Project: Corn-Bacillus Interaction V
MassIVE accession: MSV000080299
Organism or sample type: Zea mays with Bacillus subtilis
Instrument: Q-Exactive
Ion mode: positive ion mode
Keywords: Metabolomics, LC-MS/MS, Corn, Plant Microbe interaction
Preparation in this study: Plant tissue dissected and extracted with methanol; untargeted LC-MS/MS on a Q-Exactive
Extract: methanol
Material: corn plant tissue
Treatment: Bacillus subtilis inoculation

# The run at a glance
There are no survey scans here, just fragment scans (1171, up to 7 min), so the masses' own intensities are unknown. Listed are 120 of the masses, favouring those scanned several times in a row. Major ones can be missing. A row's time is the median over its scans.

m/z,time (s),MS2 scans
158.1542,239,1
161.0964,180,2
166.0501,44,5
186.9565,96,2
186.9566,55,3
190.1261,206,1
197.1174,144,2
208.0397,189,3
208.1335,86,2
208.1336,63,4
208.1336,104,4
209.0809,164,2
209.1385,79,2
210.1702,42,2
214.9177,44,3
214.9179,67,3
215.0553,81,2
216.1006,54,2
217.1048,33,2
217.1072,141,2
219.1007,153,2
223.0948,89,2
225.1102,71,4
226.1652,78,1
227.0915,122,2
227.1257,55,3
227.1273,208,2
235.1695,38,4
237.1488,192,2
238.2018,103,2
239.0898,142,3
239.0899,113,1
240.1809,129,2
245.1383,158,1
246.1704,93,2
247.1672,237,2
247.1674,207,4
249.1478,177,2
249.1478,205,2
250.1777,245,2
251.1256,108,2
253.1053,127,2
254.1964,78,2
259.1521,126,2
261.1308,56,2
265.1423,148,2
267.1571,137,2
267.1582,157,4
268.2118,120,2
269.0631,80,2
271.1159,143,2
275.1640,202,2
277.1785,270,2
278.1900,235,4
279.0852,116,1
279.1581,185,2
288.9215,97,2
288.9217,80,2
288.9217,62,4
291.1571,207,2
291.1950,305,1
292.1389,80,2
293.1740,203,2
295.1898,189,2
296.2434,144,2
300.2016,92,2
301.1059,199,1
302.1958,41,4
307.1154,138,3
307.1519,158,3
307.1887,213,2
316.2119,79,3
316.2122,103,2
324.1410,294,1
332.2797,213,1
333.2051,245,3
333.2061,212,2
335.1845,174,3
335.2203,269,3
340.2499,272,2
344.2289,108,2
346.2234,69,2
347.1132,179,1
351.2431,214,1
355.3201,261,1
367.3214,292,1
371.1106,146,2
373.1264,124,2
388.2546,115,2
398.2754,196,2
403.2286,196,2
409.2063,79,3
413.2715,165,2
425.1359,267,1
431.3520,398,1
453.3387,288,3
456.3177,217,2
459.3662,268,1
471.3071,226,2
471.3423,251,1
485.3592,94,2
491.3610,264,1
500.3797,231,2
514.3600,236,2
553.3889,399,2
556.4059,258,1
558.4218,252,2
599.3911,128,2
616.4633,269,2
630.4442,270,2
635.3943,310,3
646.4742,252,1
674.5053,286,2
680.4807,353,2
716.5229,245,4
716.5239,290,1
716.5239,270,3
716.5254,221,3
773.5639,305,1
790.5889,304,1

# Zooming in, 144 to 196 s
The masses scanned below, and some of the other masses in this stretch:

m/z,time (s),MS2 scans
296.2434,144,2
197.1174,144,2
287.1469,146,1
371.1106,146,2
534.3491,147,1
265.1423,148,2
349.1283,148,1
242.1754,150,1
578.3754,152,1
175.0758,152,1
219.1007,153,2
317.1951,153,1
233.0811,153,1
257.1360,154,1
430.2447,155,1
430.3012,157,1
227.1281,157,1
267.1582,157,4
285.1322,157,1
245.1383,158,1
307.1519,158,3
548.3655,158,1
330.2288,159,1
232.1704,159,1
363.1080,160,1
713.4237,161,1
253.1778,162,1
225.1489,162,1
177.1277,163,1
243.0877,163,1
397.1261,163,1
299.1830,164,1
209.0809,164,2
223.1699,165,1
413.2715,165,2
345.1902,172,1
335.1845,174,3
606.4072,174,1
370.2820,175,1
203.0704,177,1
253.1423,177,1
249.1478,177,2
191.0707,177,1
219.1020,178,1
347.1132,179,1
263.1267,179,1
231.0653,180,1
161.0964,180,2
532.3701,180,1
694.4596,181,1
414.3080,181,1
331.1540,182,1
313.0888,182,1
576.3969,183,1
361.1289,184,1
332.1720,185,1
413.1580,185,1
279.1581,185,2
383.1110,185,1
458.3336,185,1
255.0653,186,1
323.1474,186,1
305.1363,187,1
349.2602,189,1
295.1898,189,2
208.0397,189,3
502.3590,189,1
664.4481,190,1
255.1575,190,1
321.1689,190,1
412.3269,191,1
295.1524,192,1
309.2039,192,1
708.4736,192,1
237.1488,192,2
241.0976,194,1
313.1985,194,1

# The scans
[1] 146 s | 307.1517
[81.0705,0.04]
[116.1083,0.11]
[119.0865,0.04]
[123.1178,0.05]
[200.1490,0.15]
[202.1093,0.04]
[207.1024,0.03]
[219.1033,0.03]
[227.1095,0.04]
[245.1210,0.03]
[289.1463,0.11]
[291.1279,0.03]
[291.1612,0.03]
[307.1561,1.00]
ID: Fragments with one fitting formula: 123.1178 C9H15+, 119.0865 C9H11+, 81.0705 C6H9+.

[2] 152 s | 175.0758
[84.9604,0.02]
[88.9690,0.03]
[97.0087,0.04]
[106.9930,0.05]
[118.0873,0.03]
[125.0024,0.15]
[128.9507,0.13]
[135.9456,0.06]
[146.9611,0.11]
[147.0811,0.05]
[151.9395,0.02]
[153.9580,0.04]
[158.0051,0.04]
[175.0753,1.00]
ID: Best ion formula, uncertain: C11H11O2+. Another ion of the same compound would help confirm this.

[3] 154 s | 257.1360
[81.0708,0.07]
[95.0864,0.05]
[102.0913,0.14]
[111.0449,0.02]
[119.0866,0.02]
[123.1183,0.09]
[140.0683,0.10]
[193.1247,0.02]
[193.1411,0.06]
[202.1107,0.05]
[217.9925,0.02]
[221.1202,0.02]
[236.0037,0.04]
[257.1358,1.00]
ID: Fragments with one fitting formula: 119.0866 C9H11+, 95.0864 C7H11+, 81.0708 C6H9+.

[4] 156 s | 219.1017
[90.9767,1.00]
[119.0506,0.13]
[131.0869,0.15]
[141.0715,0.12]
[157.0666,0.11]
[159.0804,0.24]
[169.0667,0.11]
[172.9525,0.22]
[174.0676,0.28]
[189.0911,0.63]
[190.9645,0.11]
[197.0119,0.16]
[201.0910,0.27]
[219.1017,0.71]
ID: Ion formula C13H15O3+; adduct and structure open.

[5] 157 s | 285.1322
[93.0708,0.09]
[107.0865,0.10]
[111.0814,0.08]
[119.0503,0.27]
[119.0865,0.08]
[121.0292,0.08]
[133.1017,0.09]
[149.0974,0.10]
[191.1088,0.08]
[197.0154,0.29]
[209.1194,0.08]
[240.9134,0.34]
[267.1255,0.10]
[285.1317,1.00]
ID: Fragments with one fitting formula: 133.1017 C10H13+, 119.0865 C9H11+, 111.0814 C7H11O+, 107.0865 C8H11+, 93.0708 C7H9+.

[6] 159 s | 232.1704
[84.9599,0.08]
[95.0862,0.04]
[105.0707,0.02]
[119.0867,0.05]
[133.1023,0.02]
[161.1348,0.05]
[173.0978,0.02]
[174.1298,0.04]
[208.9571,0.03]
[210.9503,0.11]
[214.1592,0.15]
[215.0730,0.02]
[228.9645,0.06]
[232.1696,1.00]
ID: Likely formula C15H21NO ([M+H]+, ion C15H22NO+).

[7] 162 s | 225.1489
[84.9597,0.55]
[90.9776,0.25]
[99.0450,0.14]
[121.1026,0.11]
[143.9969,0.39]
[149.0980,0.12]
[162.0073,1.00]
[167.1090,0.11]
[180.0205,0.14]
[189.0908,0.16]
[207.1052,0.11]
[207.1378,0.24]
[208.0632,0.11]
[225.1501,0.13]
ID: Ion formula C13H21O3+; adduct and structure open. A better scan would help confirm this. Some main peaks are unassigned, so the spectrum may be mixed.

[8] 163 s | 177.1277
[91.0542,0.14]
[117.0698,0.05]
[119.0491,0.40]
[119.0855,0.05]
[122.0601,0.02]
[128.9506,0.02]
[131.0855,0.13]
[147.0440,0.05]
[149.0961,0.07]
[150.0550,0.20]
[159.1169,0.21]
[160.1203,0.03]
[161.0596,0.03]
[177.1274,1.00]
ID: Likely formula C12H16O ([M+H]+, ion C12H17O+). Confidence 0.82.
Assigned peaks:
- 91.0542: C7H7+
- 117.0698: C9H9+
- 119.0491: C8H7O+
- 119.0855: C9H11+
- 131.0855: C10H11+
- 149.0961: C10H13O+
- 159.1169: C12H15+
- 177.1274: C12H17O+ (precursor)

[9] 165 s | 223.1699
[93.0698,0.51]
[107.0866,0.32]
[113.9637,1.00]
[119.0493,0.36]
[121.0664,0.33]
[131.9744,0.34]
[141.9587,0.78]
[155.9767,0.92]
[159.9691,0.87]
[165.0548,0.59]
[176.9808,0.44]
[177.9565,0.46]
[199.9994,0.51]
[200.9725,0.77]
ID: Ion formula C14H23O2+; adduct and structure open. A better scan would help confirm this. Some main peaks are unassigned, so the spectrum may be mixed.

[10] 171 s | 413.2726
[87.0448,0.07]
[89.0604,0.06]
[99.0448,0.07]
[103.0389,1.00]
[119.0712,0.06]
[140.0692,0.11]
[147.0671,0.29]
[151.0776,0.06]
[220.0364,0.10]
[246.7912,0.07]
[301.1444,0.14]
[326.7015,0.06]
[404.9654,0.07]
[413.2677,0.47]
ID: Fragments with one fitting formula: 103.0389 C4H7O3+, 99.0448 C5H7O2+, 89.0604 C4H9O2+, 87.0448 C4H7O2+.

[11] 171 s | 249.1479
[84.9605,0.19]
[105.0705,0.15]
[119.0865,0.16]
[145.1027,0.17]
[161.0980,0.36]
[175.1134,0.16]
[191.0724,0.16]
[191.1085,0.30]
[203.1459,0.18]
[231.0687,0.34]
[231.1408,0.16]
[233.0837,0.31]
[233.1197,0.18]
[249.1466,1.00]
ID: Ion formula C15H21O3+; adduct and structure open. A better scan would help confirm this.

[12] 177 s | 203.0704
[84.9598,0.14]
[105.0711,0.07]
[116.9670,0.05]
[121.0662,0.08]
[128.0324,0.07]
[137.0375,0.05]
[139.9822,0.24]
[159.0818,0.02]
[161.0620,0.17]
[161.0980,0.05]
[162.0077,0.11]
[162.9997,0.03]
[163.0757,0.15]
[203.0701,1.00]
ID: Best ion formula, uncertain: C12H11O3+.

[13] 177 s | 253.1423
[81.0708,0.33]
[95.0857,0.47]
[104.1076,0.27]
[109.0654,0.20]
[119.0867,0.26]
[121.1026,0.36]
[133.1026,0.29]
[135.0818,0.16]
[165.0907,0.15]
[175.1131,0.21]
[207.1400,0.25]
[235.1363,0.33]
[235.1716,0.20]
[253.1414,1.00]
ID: Best ion formula, uncertain: C12H22NaO4+. A better scan would help confirm this.

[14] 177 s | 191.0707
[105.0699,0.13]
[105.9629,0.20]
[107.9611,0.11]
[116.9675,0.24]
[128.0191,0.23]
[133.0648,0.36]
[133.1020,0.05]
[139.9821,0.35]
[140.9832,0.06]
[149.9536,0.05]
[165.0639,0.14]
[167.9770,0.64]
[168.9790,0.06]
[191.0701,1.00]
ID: Ion formula C11H11O3+; adduct and structure open. A better scan would help confirm this. Some main peaks are unassigned, so the spectrum may be mixed.

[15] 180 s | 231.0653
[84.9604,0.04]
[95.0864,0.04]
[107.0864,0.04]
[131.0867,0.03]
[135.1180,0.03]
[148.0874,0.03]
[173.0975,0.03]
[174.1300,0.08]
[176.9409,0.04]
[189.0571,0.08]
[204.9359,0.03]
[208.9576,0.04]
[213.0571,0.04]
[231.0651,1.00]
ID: Fragments with one fitting formula: 107.0864 C8H11+, 95.0864 C7H11+.

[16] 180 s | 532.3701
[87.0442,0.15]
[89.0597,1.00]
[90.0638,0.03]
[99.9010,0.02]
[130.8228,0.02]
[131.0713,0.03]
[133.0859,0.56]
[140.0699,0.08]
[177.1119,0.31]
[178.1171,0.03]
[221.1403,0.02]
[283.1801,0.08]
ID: Likely formula C24H50O11 ([M+NH4]+, ion C24H54NO11+). Confidence 0.96. Class: Organooxygen compounds.
Chance of each structure for C24H50O11 [M+NH4]+:
- CC(CO)OCC(C)OCC(C)OCC(C)OCCOCCOCCOCCOCCOCCO (in silico): 0.08
- CCCCOCCOCCOCCOCCOCCOCCOCCOCCOCCOCCO: 0.08
- CCC(C)OCCOCCOCCOCCOCCOCCOCCOCCOCCOCCO: 0.04
- something else: 0.80
Assigned peaks:
- 87.0442: C4H7O2+
- 89.0597: C4H9O2+
- 133.0859: C6H13O3+
- 177.1119: C8H17O4+

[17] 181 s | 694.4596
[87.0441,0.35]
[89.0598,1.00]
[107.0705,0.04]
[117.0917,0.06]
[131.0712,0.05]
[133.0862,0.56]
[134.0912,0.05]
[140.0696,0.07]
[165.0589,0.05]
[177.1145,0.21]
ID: Ion formula C31H68NO15+; adduct and structure open. Confidence 0.92. Class: Organooxygen compounds.
Assigned peaks:
- 87.0441: C4H7O2+
- 89.0598: C4H9O2+
- 107.0705: C4H11O3+
- 117.0917: C6H13O2+
- 131.0712: C6H11O3+
- 133.0862: C6H13O3+
- 177.1145: C11H15NO+•

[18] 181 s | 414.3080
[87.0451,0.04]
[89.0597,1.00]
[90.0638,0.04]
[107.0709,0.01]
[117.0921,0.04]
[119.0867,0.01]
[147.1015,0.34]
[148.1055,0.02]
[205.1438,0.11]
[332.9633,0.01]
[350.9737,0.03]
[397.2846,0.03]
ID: Likely formula C19H40O8 ([M+NH4]+, ion C19H44NO8+). Confidence 0.96. Class: Organooxygen compounds.
Assigned peaks:
- 87.0451: C4H7O2+
- 89.0597: C4H9O2+
- 117.0921: C6H13O2+
- 147.1015: C7H15O3+
- 205.1438: C10H21O4+

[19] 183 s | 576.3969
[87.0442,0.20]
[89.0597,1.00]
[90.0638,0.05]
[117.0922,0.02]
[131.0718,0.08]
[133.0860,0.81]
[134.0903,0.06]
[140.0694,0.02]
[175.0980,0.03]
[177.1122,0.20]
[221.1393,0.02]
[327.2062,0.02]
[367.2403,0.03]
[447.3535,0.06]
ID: Likely formula C26H54O12 ([M+NH4]+, ion C26H58NO12+). Confidence 0.93. Class: Organooxygen compounds.
Chance of each structure for C26H54O12 [M+NH4]+:
- COCCOCCOCCOCCOCCOCCOCCOCCOCCOCCOCCOC(C)C: 0.21
- CCCOCCOCCOCCOCCOCCOCCOCCOCCOCCOCCOCCOC: 0.09
- CCCOCCOCCOCCOCC(COCCOCCOCCOC)OCCOCCOCCOC: 0.04
- something else: 0.66
Assigned peaks:
- 87.0442: C4H7O2+
- 89.0597: C4H9O2+
- 133.0860: C6H13O3+
- 177.1122: C8H17O4+

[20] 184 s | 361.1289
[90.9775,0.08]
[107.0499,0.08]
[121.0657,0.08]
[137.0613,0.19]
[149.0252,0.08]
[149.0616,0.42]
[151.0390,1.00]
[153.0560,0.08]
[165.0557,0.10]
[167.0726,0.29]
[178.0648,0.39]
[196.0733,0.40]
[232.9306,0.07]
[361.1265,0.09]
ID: Likely formula C19H20O7 ([M+H]+, ion C19H21O7+). A better scan would help confirm this. Confidence 0.77.
Chance of each structure for C19H20O7 [M+H]+:
- CC(=O)c1c(O)cccc1OCC(O)COc1cccc(O)c1C(C)=O: 0.34
- something else: 0.66
Assigned peaks:
- 107.0499: C7H7O+
- 121.0657: C8H9O+
- 151.0390: C8H7O3+
- 165.0557: C9H9O3+
- 196.0733: C10H12O4+•
- 361.1265: C19H21O7+ (precursor)

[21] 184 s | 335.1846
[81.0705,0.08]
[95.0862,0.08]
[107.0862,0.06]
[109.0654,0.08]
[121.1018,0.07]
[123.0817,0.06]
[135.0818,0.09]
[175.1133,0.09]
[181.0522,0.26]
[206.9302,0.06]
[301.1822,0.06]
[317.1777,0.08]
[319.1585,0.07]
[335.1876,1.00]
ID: Best ion formula, uncertain: C19H27O5+. A better scan would help confirm this.

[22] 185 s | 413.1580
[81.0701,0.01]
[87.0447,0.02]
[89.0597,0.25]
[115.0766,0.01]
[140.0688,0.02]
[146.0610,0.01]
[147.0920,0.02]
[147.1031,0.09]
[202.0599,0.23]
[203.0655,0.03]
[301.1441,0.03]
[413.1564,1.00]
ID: Best ion formula, uncertain: C21H26NaO7+. A better scan would help confirm this. Confidence 0.69.
Chance of each structure for C21H26O7 [M+Na]+:
- CC=Cc1cc(O)c(OC(C)C(O)c2cc(OC)c(O)c(OC)c2)c(OC)c1: 0.17
- something else: 0.83
Assigned peaks:
- 81.0701: C6H9+
- 87.0447: C4H7O2+
- 89.0597: C4H9O2+
- 202.0599: C10H11NaO3+•
- 301.1441: C18H21O4+
- 413.1564: C21H26NaO7+ (precursor)

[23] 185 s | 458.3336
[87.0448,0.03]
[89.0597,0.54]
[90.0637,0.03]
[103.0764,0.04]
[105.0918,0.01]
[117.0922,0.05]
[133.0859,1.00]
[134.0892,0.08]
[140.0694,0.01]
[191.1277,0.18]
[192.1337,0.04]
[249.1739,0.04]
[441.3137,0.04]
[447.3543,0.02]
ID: Likely formula C21H44O9 ([M+NH4]+, ion C21H48NO9+). Confidence 0.96.
Chance of each structure for C21H44O9 [M+NH4]+:
- CC(CO)OCC(C)OCC(C)OCC(C)OCC(C)OCCOCCOCCO (in silico): 0.09
- CC(O)COC(C)COC(C)COC(C)COC(C)COCCOCCOCCO (in silico): 0.04
- something else: 0.87
Assigned peaks:
- 89.0597: C4H9O2+
- 133.0859: C6H13O3+
- 191.1277: C9H19O4+

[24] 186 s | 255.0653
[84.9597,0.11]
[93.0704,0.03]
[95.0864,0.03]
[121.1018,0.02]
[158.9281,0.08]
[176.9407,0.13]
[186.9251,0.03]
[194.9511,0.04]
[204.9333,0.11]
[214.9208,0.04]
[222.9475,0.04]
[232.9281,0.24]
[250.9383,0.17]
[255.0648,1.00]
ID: Reads as inorganic or metal-containing ion. A better scan would help confirm this. Confidence 0.78.

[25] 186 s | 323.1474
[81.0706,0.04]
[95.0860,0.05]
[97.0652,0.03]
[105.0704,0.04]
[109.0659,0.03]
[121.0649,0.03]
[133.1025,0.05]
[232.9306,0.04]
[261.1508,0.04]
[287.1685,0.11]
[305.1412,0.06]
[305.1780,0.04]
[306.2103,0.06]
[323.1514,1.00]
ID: Fragments with one fitting formula: 105.0704 C8H9+, 97.0652 C6H9O+, 95.0860 C7H11+, 81.0706 C6H9+.

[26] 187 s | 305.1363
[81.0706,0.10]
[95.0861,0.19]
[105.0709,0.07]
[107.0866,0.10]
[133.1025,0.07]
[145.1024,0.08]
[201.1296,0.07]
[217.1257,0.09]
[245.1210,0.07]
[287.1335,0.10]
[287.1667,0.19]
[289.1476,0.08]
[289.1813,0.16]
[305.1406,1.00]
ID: Fragments with one fitting formula: 107.0866 C8H11+, 105.0709 C8H9+, 95.0861 C7H11+, 81.0706 C6H9+.

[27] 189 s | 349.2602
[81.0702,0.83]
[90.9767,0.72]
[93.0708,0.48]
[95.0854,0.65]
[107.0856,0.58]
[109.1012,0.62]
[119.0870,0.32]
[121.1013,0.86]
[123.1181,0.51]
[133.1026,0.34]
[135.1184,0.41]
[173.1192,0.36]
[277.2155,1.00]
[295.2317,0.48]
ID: Likely formula C18H36O6 ([M+H]+, ion C18H37O6+). Confidence 0.94. Class: Fatty Acyls.
Chance of each structure for C18H36O6 [M+H]+:
- 9,10,12,13-Tetrahydroxyoctadecanoic acid, CCCCCC(O)C(O)CC(O)C(O)CCCCCCCC(=O)O: 0.19
- O=C(O)CCCCCCCC(O)CCC(O)C(O)CCCCCO (in silico): 0.05
- something else: 0.76
Assigned peaks:
- 81.0702: C6H9+
- 93.0708: C7H9+
- 95.0854: C7H11+
- 107.0856: C8H11+
- 109.1012: C8H13+
- 121.1013: C9H13+
- 277.2155: C18H29O2+

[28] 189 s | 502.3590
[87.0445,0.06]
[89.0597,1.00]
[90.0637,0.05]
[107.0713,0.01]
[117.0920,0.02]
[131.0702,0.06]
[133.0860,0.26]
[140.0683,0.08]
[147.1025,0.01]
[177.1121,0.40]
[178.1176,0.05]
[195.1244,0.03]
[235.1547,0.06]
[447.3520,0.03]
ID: Likely formula C23H48O10 ([M+NH4]+, ion C23H52NO10+). Confidence 0.92. Class: Organooxygen compounds.
Chance of each structure for C23H48O10 [M+NH4]+:
- CC(CO)OCC(C)OCC(C)OCC(C)OCC(C)OCCOCCOCCOCCO (in silico): 0.09
- CC(O)COC(C)COC(C)COC(C)COC(C)COCCOCCOCCOCCO (in silico): 0.08
- something else: 0.83
Assigned peaks:
- 87.0445: C4H7O2+
- 89.0597: C4H9O2+
- 131.0702: C6H11O3+
- 133.0860: C6H13O3+
- 177.1121: C8H17O4+
- 235.1547: C11H23O5+

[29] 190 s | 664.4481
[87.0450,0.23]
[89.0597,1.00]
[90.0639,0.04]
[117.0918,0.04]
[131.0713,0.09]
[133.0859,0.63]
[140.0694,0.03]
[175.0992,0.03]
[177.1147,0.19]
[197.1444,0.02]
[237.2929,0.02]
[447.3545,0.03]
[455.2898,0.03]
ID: Likely formula C30H62O14 ([M+NH4]+, ion C30H66NO14+). Confidence 0.95. Class: Organooxygen compounds.
Assigned peaks:
- 87.0450: C4H7O2+
- 89.0597: C4H9O2+
- 131.0713: C6H11O3+
- 133.0859: C6H13O3+
- 177.1147: C11H15NO+•

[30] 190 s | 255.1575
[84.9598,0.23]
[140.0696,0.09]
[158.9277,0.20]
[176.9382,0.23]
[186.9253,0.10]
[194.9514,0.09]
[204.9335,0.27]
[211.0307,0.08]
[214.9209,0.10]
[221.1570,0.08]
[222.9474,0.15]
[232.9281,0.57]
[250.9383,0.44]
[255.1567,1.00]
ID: No annotation.

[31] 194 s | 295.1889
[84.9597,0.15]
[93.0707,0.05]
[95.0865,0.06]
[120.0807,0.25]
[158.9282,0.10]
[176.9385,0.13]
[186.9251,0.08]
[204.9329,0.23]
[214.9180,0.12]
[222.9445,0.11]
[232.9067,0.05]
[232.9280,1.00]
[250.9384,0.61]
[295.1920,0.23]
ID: Fragments with one fitting formula: 120.0807 C8H10N+, 95.0865 C7H11+, 93.0707 C7H9+. Commonly read as 120.0807 (phenylalanine immonium), though other structures fit.

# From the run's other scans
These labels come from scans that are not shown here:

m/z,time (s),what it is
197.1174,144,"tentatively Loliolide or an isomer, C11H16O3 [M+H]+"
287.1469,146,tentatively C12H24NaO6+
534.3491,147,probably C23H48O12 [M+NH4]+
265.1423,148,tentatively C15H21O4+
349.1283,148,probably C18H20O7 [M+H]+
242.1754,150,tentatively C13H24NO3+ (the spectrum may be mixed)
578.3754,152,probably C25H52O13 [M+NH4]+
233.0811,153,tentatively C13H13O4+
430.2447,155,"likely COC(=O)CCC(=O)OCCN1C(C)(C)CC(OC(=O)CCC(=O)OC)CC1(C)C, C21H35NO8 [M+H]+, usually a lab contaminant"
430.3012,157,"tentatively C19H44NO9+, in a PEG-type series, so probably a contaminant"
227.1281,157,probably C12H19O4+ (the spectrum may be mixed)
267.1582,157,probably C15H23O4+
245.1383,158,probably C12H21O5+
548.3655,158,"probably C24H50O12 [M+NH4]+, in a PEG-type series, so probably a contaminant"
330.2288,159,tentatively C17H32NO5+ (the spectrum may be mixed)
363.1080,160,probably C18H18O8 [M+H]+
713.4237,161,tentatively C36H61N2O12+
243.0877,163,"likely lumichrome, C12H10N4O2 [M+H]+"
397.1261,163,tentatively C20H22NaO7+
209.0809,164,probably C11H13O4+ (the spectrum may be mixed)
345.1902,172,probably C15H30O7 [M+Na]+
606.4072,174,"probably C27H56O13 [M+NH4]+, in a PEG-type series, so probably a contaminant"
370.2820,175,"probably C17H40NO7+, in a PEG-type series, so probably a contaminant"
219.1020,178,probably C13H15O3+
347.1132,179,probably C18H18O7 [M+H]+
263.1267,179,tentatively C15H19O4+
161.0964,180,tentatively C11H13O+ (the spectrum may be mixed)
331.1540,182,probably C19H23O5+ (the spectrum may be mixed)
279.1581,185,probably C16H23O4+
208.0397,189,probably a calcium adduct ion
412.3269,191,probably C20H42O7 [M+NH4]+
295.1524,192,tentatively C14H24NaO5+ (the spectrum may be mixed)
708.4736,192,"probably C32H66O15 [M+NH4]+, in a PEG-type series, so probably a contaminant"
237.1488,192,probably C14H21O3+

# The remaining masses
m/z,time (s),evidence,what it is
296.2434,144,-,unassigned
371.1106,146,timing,probably [M+Na]+ of the molecule that gives 349.1283 (C18H20O7)
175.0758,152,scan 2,tentatively C11H11O2+
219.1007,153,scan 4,probably C13H15O3+
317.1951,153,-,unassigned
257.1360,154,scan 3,unassigned
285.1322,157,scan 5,unassigned
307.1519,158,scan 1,unassigned
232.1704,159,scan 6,probably C15H21NO [M+H]+
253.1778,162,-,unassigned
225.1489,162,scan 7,probably C13H21O3+ (the spectrum may be mixed)
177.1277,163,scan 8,probably C12H16O [M+H]+
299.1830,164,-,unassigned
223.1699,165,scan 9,probably C14H23O2+ (the spectrum may be mixed)
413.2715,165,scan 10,unassigned
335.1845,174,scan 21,tentatively C19H27O5+
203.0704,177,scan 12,tentatively C12H11O3+
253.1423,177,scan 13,tentatively C12H22NaO4+
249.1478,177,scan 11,probably C15H21O3+
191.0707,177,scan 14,probably C11H11O3+ (the spectrum may be mixed)
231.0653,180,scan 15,unassigned
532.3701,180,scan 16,"probably C24H50O11 [M+NH4]+, in a PEG-type series, so probably a contaminant"
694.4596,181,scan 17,"C31H68NO15+, in a PEG-type series, so probably a contaminant"
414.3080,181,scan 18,"probably C19H40O8 [M+NH4]+, in a PEG-type series, so probably a contaminant"
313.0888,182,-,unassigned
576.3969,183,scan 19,"probably C26H54O12 [M+NH4]+, in a PEG-type series, so probably a contaminant"
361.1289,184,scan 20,probably C19H20O7 [M+H]+
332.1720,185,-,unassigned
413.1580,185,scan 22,tentatively C21H26NaO7+
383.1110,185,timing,probably [M+Na]+ of the molecule that gives 361.1289 (C19H20O7)
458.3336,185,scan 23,"probably C21H44O9 [M+NH4]+, in a PEG-type series, so probably a contaminant"
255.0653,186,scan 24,probably an inorganic or metal-containing ion
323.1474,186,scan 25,unassigned
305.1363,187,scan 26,unassigned
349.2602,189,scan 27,probably C18H36O6 [M+H]+
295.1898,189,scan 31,unassigned
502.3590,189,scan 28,"probably C23H48O10 [M+NH4]+, in a PEG-type series, so probably a contaminant"
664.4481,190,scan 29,"probably C30H62O14 [M+NH4]+, in a PEG-type series, so probably a contaminant"
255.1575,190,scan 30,unassigned
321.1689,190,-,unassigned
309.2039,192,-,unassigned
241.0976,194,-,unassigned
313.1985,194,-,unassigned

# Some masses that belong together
- At 148 s, 2 masses probably come from one molecule, C18H20O7: 349.1283 [M+H]+ and 371.1106 [M+Na]+.
- At 184 s, 2 masses probably come from one molecule, C19H20O7: 361.1289 [M+H]+ and 383.1110 [M+Na]+.